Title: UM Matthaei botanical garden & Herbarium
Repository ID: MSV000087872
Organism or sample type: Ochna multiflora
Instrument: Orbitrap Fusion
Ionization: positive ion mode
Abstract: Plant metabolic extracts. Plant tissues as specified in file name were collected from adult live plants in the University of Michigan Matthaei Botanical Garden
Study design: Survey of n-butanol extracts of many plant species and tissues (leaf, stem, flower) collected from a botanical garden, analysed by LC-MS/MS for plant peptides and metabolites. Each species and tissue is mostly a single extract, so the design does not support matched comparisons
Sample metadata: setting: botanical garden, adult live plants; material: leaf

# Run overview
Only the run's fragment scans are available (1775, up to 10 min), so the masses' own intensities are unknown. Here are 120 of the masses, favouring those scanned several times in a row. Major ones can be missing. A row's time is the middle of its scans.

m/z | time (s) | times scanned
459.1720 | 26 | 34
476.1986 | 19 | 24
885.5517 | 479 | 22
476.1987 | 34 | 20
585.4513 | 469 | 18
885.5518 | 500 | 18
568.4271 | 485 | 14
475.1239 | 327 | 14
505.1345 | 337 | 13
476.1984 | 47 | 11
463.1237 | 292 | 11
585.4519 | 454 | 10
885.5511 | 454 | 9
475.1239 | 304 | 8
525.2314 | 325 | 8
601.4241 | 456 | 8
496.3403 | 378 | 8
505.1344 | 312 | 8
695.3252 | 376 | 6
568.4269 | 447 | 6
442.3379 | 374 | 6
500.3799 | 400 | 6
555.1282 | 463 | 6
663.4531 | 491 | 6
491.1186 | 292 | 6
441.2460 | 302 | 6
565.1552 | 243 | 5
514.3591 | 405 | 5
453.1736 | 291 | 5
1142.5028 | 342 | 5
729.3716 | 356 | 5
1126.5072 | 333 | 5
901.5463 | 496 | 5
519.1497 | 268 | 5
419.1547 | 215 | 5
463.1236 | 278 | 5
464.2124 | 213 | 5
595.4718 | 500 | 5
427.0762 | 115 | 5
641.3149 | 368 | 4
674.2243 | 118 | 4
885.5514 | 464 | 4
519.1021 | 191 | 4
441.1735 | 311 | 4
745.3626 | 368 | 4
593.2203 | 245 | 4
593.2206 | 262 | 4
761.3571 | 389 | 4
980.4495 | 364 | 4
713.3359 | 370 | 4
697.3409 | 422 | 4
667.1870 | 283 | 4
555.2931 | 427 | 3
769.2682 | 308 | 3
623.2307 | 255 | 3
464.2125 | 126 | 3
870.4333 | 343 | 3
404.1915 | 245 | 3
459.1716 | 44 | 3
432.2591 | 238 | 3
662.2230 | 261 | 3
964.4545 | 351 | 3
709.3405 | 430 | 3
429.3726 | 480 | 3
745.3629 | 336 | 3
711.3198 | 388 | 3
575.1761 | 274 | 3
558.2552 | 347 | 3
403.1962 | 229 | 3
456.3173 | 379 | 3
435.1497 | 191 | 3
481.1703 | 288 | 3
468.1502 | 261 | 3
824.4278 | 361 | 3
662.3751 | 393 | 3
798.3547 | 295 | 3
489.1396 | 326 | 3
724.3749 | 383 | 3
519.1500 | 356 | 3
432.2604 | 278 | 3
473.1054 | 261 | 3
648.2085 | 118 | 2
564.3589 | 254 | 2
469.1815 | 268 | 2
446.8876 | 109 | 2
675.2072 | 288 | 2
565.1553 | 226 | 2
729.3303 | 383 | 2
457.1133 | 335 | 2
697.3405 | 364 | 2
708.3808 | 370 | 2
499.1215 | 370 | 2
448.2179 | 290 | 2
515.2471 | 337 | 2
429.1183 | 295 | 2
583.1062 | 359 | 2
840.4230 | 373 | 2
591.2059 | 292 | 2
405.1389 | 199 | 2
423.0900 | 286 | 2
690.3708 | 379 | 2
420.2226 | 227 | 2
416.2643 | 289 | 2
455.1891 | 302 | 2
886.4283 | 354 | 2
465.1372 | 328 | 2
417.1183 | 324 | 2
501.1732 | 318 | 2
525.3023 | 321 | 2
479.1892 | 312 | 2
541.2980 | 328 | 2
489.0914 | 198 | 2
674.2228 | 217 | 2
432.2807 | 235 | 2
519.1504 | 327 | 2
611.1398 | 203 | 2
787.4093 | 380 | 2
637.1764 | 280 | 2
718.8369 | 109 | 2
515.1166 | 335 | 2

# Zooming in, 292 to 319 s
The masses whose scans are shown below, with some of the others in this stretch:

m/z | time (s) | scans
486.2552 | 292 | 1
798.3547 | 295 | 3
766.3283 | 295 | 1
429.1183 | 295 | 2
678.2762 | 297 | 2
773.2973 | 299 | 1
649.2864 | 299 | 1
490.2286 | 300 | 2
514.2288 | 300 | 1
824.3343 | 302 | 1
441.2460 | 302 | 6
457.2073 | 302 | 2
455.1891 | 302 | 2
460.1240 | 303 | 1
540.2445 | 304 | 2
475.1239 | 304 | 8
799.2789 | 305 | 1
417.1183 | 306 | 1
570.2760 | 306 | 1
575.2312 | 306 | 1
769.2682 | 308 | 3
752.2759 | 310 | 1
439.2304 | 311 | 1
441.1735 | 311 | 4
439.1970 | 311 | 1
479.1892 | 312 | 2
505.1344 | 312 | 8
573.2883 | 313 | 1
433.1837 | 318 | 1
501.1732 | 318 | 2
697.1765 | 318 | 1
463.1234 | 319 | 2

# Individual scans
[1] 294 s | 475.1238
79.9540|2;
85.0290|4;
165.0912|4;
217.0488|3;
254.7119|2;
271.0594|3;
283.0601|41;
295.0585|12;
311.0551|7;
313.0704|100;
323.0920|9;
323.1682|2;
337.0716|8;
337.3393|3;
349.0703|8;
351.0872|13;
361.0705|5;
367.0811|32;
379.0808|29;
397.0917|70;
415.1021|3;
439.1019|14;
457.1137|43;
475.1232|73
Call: Tentatively CC(=O)OCC1OC(c2c(O)cc(O)c3c(=O)cc(-c4ccc(O)cc4)oc23)C(O)C(O)C1O or a related isomer (C23H22O11, [M+H]+).
Structure candidates for C23H22O11 [M+H]+, most likely first: CC(=O)OCC1OC(c2c(O)cc(O)c3c(=O)cc(-c4ccc(O)cc4)oc23)C(O)C(O)C1O, p=0.14 | other, p=0.86
Assigned peaks: 283.0601 = C16H11O5+ | 311.0551 = C17H11O6+ | 313.0704 = C17H13O6+ | 323.0920 = C19H15O5+ | 337.0716 = C19H13O6+ | 349.0703 = C20H13O6+ | 351.0872 = C20H15O6+ | 361.0705 = C21H13O6+ | 367.0811 = C20H15O7+ | 379.0808 = C21H15O7+ | 397.0917 = C21H17O8+ | 439.1019 = C23H19O9+ | 457.1137 = C23H21O10+ | 475.1232 = C23H23O11+ (precursor)

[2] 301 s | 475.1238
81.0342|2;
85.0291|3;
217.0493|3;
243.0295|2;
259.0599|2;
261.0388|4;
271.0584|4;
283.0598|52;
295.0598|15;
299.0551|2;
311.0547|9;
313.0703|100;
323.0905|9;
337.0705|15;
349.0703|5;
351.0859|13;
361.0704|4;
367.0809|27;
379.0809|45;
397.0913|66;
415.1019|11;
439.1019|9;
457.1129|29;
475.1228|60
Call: Tentatively CC(=O)OCC1OC(c2c(O)cc(O)c3c(=O)cc(-c4ccc(O)cc4)oc23)C(O)C(O)C1O or a related isomer (C23H22O11, [M+H]+).
Structure candidates for C23H22O11 [M+H]+, most likely first: CC(=O)OCC1OC(c2c(O)cc(O)c3c(=O)cc(-c4ccc(O)cc4)oc23)C(O)C(O)C1O, p=0.14 | other, p=0.86
Assigned peaks: 283.0598 = C16H11O5+ | 295.0598 = C17H11O5+ | 311.0547 = C17H11O6+ | 313.0703 = C17H13O6+ | 337.0705 = C19H13O6+ | 349.0703 = C20H13O6+ | 351.0859 = C20H15O6+ | 367.0809 = C20H15O7+ | 379.0809 = C21H15O7+ | 397.0913 = C21H17O8+ | 415.1019 = C21H19O9+ | 439.1019 = C23H19O9+ | 457.1129 = C23H21O10+ | 475.1228 = C23H23O11+ (precursor)

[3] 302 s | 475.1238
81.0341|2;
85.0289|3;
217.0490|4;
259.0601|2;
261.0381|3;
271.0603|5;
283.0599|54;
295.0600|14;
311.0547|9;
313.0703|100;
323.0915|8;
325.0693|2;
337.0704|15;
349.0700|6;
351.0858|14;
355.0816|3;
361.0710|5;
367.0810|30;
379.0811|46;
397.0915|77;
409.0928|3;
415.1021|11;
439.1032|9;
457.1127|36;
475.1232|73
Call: Tentatively CC(=O)OCC1OC(c2c(O)cc(O)c3c(=O)cc(-c4ccc(O)cc4)oc23)C(O)C(O)C1O or a related isomer (C23H22O11, [M+H]+).
Structure candidates for C23H22O11 [M+H]+, most likely first: CC(=O)OCC1OC(c2c(O)cc(O)c3c(=O)cc(-c4ccc(O)cc4)oc23)C(O)C(O)C1O, p=0.14 | other, p=0.86
Assigned peaks: 271.0603 = C15H11O5+ | 283.0599 = C16H11O5+ | 295.0600 = C17H11O5+ | 311.0547 = C17H11O6+ | 313.0703 = C17H13O6+ | 323.0915 = C19H15O5+ | 337.0704 = C19H13O6+ | 349.0700 = C20H13O6+ | 351.0858 = C20H15O6+ | 361.0710 = C21H13O6+ | 367.0810 = C20H15O7+ | 379.0811 = C21H15O7+ | 397.0915 = C21H17O8+ | 415.1021 = C21H19O9+ | 439.1032 = C23H19O9+ | 457.1127 = C23H21O10+ | 475.1232 = C23H23O11+ (precursor)

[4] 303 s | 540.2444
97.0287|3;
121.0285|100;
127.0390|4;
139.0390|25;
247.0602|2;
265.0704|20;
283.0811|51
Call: Ion C26H38NO11+, likely [M+NH4]+ of C26H34O11; structure open.
Assigned peaks: 121.0285 = C7H5O2+ | 127.0390 = C6H7O3+ | 139.0390 = C7H7O3+ | 265.0704 = C13H13O6+ | 283.0811 = C13H15O7+

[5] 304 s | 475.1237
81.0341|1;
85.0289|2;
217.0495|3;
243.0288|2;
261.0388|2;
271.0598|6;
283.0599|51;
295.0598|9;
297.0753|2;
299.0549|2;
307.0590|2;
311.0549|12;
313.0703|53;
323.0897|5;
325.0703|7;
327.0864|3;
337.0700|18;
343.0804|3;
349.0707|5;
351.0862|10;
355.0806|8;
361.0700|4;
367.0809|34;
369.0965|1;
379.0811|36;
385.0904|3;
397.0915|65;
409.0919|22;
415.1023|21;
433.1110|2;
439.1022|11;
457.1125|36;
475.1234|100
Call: Ion C23H23O11+, likely [M+H]+ of C23H22O11; structure open.
Assigned peaks: 217.0495 = C12H9O4+ | 271.0598 = C15H11O5+ | 283.0599 = C16H11O5+ | 295.0598 = C17H11O5+ | 311.0549 = C17H11O6+ | 313.0703 = C17H13O6+ | 325.0703 = C18H13O6+ | 327.0864 = C18H15O6+ | 337.0700 = C19H13O6+ | 349.0707 = C20H13O6+ | 351.0862 = C20H15O6+ | 355.0806 = C19H15O7+ | 361.0700 = C21H13O6+ | 367.0809 = C20H15O7+ | 379.0811 = C21H15O7+ | 397.0915 = C21H17O8+ | 409.0919 = C22H17O8+ | 415.1023 = C21H19O9+ | 439.1022 = C23H19O9+ | 457.1125 = C23H21O10+ | 475.1234 = C23H23O11+ (precursor)

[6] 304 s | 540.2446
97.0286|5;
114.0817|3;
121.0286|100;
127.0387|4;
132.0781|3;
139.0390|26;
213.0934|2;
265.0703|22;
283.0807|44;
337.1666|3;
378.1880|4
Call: Ion C26H38NO11+, likely [M+NH4]+ of C26H34O11; structure open.
Assigned peaks: 97.0286 = C5H5O2+ | 121.0286 = C7H5O2+ | 127.0387 = C6H7O3+ | 139.0390 = C7H7O3+ | 265.0703 = C13H13O6+ | 283.0807 = C13H15O7+

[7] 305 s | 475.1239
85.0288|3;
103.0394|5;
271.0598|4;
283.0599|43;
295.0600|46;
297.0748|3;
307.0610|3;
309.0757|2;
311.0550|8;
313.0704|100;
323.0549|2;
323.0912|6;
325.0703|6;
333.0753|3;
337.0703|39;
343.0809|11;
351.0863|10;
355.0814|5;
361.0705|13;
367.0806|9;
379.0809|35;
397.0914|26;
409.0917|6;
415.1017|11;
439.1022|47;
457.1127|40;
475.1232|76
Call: Tentatively CC(=O)OCC1OC(c2c(O)cc(O)c3c(=O)cc(-c4ccc(O)cc4)oc23)C(O)C(O)C1O or a related isomer (C23H22O11, [M+H]+).
Structure candidates for C23H22O11 [M+H]+, most likely first: CC(=O)OCC1OC(c2c(O)cc(O)c3c(=O)cc(-c4ccc(O)cc4)oc23)C(O)C(O)C1O, p=0.14 | other, p=0.86
Assigned peaks: 103.0394 = C4H7O3+ | 271.0598 = C15H11O5+ | 283.0599 = C16H11O5+ | 295.0600 = C17H11O5+ | 311.0550 = C17H11O6+ | 313.0704 = C17H13O6+ | 323.0912 = C19H15O5+ | 325.0703 = C18H13O6+ | 337.0703 = C19H13O6+ | 343.0809 = C18H15O7+ | 351.0863 = C20H15O6+ | 355.0814 = C19H15O7+ | 361.0705 = C21H13O6+ | 367.0806 = C20H15O7+ | 379.0809 = C21H15O7+ | 397.0914 = C21H17O8+ | 409.0917 = C22H17O8+ | 415.1017 = C21H19O9+ | 439.1022 = C23H19O9+ | 457.1127 = C23H21O10+ | 475.1232 = C23H23O11+ (precursor)

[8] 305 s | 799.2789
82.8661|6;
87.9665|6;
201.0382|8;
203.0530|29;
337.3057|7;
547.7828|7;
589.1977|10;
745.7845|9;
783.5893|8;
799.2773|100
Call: Ion formula C38H48NaO17+; adduct and structure open. This scan alone may not settle the call.

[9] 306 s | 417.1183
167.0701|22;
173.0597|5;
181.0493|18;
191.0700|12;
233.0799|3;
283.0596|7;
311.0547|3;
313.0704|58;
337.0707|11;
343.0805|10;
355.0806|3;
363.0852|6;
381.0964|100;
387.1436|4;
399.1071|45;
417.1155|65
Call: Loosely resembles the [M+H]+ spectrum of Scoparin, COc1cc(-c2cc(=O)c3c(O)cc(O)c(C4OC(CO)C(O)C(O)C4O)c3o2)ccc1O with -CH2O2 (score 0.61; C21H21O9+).

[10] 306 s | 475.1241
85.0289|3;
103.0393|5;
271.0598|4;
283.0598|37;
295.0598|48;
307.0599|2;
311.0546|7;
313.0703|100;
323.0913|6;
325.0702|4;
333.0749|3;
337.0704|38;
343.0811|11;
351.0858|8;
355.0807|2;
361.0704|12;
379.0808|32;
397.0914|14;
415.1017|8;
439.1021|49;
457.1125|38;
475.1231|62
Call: Tentatively CC(=O)OCC1OC(c2c(O)cc(O)c3c(=O)cc(-c4ccc(O)cc4)oc23)C(O)C(O)C1O or a related isomer (C23H22O11, [M+H]+).
Structure candidates for C23H22O11 [M+H]+, most likely first: CC(=O)OCC1OC(c2c(O)cc(O)c3c(=O)cc(-c4ccc(O)cc4)oc23)C(O)C(O)C1O, p=0.14 | other, p=0.86
Assigned peaks: 103.0393 = C4H7O3+ | 271.0598 = C15H11O5+ | 283.0598 = C16H11O5+ | 295.0598 = C17H11O5+ | 311.0546 = C17H11O6+ | 313.0703 = C17H13O6+ | 323.0913 = C19H15O5+ | 325.0702 = C18H13O6+ | 337.0704 = C19H13O6+ | 343.0811 = C18H15O7+ | 351.0858 = C20H15O6+ | 361.0704 = C21H13O6+ | 379.0808 = C21H15O7+ | 397.0914 = C21H17O8+ | 415.1017 = C21H19O9+ | 439.1021 = C23H19O9+ | 457.1125 = C23H21O10+ | 475.1231 = C23H23O11+ (precursor)

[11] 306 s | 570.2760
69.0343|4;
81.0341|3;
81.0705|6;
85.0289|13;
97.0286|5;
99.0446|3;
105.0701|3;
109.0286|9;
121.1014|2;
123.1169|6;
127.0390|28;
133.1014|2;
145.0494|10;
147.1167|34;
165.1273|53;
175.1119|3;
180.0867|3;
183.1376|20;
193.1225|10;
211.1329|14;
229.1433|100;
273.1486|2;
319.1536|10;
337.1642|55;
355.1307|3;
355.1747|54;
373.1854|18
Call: Ion C24H44NO14+, likely [M+NH4]+ of C24H40O14; structure open.
Assigned peaks: 81.0705 = C6H9+ | 85.0289 = C4H5O2+ | 97.0286 = C5H5O2+ | 109.0286 = C6H5O2+ | 123.1169 = C9H15+ | 127.0390 = C6H7O3+ | 145.0494 = C6H9O4+ | 147.1167 = C11H15+ | 165.1273 = C11H17O+ | 183.1376 = C11H19O2+ | 193.1225 = C12H17O2+ | 211.1329 = C12H19O3+ | 229.1433 = C12H21O4+ | 373.1854 = C18H29O8+

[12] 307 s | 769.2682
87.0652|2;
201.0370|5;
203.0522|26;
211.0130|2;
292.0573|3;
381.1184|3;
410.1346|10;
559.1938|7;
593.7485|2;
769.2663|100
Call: Ion C37H46NaO16+, likely [M+Na]+ of C37H46O16; structure open. Class: Lignan glycosides.
Assigned peaks: 201.0370 = C6H10NaO6+ | 203.0522 = C6H12NaO6+ | 381.1184 = C18H21O9+ | 410.1346 = C21H23NaO7+• | 559.1938 = C30H32NaO9+ | 769.2663 = C37H46NaO16+ (precursor)

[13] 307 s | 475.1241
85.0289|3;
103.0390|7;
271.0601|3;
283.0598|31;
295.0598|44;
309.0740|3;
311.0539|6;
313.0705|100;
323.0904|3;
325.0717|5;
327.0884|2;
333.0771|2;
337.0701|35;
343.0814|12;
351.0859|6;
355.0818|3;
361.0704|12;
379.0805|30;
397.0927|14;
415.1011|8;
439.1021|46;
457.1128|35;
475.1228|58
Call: Tentatively CC(=O)OCC1OC(c2c(O)cc(O)c3c(=O)cc(-c4ccc(O)cc4)oc23)C(O)C(O)C1O or a related isomer (C23H22O11, [M+H]+).
Structure candidates for C23H22O11 [M+H]+, most likely first: CC(=O)OCC1OC(c2c(O)cc(O)c3c(=O)cc(-c4ccc(O)cc4)oc23)C(O)C(O)C1O, p=0.14 | other, p=0.86
Assigned peaks: 103.0390 = C4H7O3+ | 283.0598 = C16H11O5+ | 295.0598 = C17H11O5+ | 313.0705 = C17H13O6+ | 325.0717 = C18H13O6+ | 337.0701 = C19H13O6+ | 343.0814 = C18H15O7+ | 351.0859 = C20H15O6+ | 361.0704 = C21H13O6+ | 379.0805 = C21H15O7+ | 397.0927 = C21H17O8+ | 439.1021 = C23H19O9+ | 457.1128 = C23H21O10+ | 475.1228 = C23H23O11+ (precursor)

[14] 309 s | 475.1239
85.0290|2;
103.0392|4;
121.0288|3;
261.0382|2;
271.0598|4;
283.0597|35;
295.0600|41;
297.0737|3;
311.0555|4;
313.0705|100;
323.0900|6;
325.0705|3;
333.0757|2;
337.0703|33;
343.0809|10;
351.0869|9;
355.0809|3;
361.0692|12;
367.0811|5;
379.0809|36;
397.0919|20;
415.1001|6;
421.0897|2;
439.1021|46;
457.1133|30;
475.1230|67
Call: Tentatively CC(=O)OCC1OC(c2c(O)cc(O)c3c(=O)cc(-c4ccc(O)cc4)oc23)C(O)C(O)C1O or a related isomer (C23H22O11, [M+H]+).
Structure candidates for C23H22O11 [M+H]+, most likely first: CC(=O)OCC1OC(c2c(O)cc(O)c3c(=O)cc(-c4ccc(O)cc4)oc23)C(O)C(O)C1O, p=0.14 | other, p=0.86
Assigned peaks: 103.0392 = C4H7O3+ | 271.0598 = C15H11O5+ | 283.0597 = C16H11O5+ | 295.0600 = C17H11O5+ | 311.0555 = C17H11O6+ | 313.0705 = C17H13O6+ | 337.0703 = C19H13O6+ | 343.0809 = C18H15O7+ | 351.0869 = C20H15O6+ | 367.0811 = C20H15O7+ | 379.0809 = C21H15O7+ | 397.0919 = C21H17O8+ | 439.1021 = C23H19O9+ | 457.1133 = C23H21O10+ | 475.1230 = C23H23O11+ (precursor)

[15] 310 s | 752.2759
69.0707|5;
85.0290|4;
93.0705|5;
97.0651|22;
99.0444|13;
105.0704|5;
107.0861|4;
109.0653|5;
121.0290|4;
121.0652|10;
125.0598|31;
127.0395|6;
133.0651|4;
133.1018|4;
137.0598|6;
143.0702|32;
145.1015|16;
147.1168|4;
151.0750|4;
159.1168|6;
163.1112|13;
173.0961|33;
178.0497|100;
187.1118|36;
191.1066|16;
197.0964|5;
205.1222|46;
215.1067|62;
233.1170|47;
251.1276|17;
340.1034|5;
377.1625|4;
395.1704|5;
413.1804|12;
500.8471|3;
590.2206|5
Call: Tentative composition C35H46NO17+.
Assigned peaks: 69.0707 = C5H9+ | 93.0705 = C7H9+ | 97.0651 = C6H9O+ | 99.0444 = C5H7O2+ | 105.0704 = C8H9+ | 109.0653 = C7H9O+ | 121.0290 = C7H5O2+ | 121.0652 = C8H9O+ | 125.0598 = C7H9O2+ | 127.0395 = C6H7O3+ | 137.0598 = C8H9O2+ | 143.0702 = C7H11O3+ | 145.1015 = C11H13+ | 151.0750 = C9H11O2+ | 159.1168 = C12H15+ | 163.1112 = C11H15O+ | 173.0961 = C12H13O+ | 178.0497 = C9H8NO3+ | 187.1118 = C13H15O+ | 191.1066 = C12H15O2+ | 197.0964 = C14H13O+ | 205.1222 = C13H17O2+ | 215.1067 = C14H15O2+ | 233.1170 = C14H17O3+ | 251.1276 = C14H19O4+ | 340.1034 = C15H18NO8+ | 395.1704 = C20H27O8+ | 413.1804 = C20H29O9+

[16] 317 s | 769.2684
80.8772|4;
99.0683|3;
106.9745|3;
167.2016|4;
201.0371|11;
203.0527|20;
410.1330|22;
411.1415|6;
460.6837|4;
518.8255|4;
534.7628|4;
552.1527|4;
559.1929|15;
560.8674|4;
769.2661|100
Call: Ion C37H46NaO16+, likely [M+Na]+ of C37H46O16; structure open. Class: Lignan glycosides.
Assigned peaks: 106.9745 = C3NaO3+ | 201.0371 = C6H10NaO6+ | 203.0527 = C6H12NaO6+ | 410.1330 = C21H23NaO7+• | 411.1415 = C21H24NaO7+ | 559.1929 = C30H32NaO9+ | 769.2661 = C37H46NaO16+ (precursor)

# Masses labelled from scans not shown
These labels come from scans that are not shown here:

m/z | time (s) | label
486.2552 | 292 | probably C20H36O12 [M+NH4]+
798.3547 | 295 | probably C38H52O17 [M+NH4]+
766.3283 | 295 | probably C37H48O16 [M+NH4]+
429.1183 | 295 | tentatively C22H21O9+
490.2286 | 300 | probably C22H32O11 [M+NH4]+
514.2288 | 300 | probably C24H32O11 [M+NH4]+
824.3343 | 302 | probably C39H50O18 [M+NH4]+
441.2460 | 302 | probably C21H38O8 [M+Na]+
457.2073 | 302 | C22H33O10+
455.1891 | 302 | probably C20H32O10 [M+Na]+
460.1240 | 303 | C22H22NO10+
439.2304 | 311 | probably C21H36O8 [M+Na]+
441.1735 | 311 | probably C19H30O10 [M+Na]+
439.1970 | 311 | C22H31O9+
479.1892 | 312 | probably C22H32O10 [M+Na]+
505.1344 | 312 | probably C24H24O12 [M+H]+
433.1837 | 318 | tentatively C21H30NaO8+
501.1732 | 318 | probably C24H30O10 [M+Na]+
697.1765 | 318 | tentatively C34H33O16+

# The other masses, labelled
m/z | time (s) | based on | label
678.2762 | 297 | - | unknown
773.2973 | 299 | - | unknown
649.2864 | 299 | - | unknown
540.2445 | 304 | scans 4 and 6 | probably C26H34O11 [M+NH4]+
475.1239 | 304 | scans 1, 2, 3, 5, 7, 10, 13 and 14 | tentatively CC(=O)OCC1OC(c2c(O)cc(O)c3c(=O)cc(-c4ccc(O)cc4)oc23)C(O)C(O)C1O or an isomer, C23H22O11 [M+H]+
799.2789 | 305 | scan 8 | probably C38H48NaO17+
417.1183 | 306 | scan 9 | unknown
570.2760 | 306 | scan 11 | probably C24H40O14 [M+NH4]+
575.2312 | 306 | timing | probably [M+Na]+ of the molecule that gives 570.2760 (C24H40O14)
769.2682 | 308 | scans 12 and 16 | probably C37H46O16 [M+Na]+
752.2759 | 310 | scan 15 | tentatively C35H46NO17+
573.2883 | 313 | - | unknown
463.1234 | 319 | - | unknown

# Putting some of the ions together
- At 306 s, 2 masses probably come from one molecule, C24H40O14: 570.2760 [M+NH4]+ and 575.2312 [M+Na]+.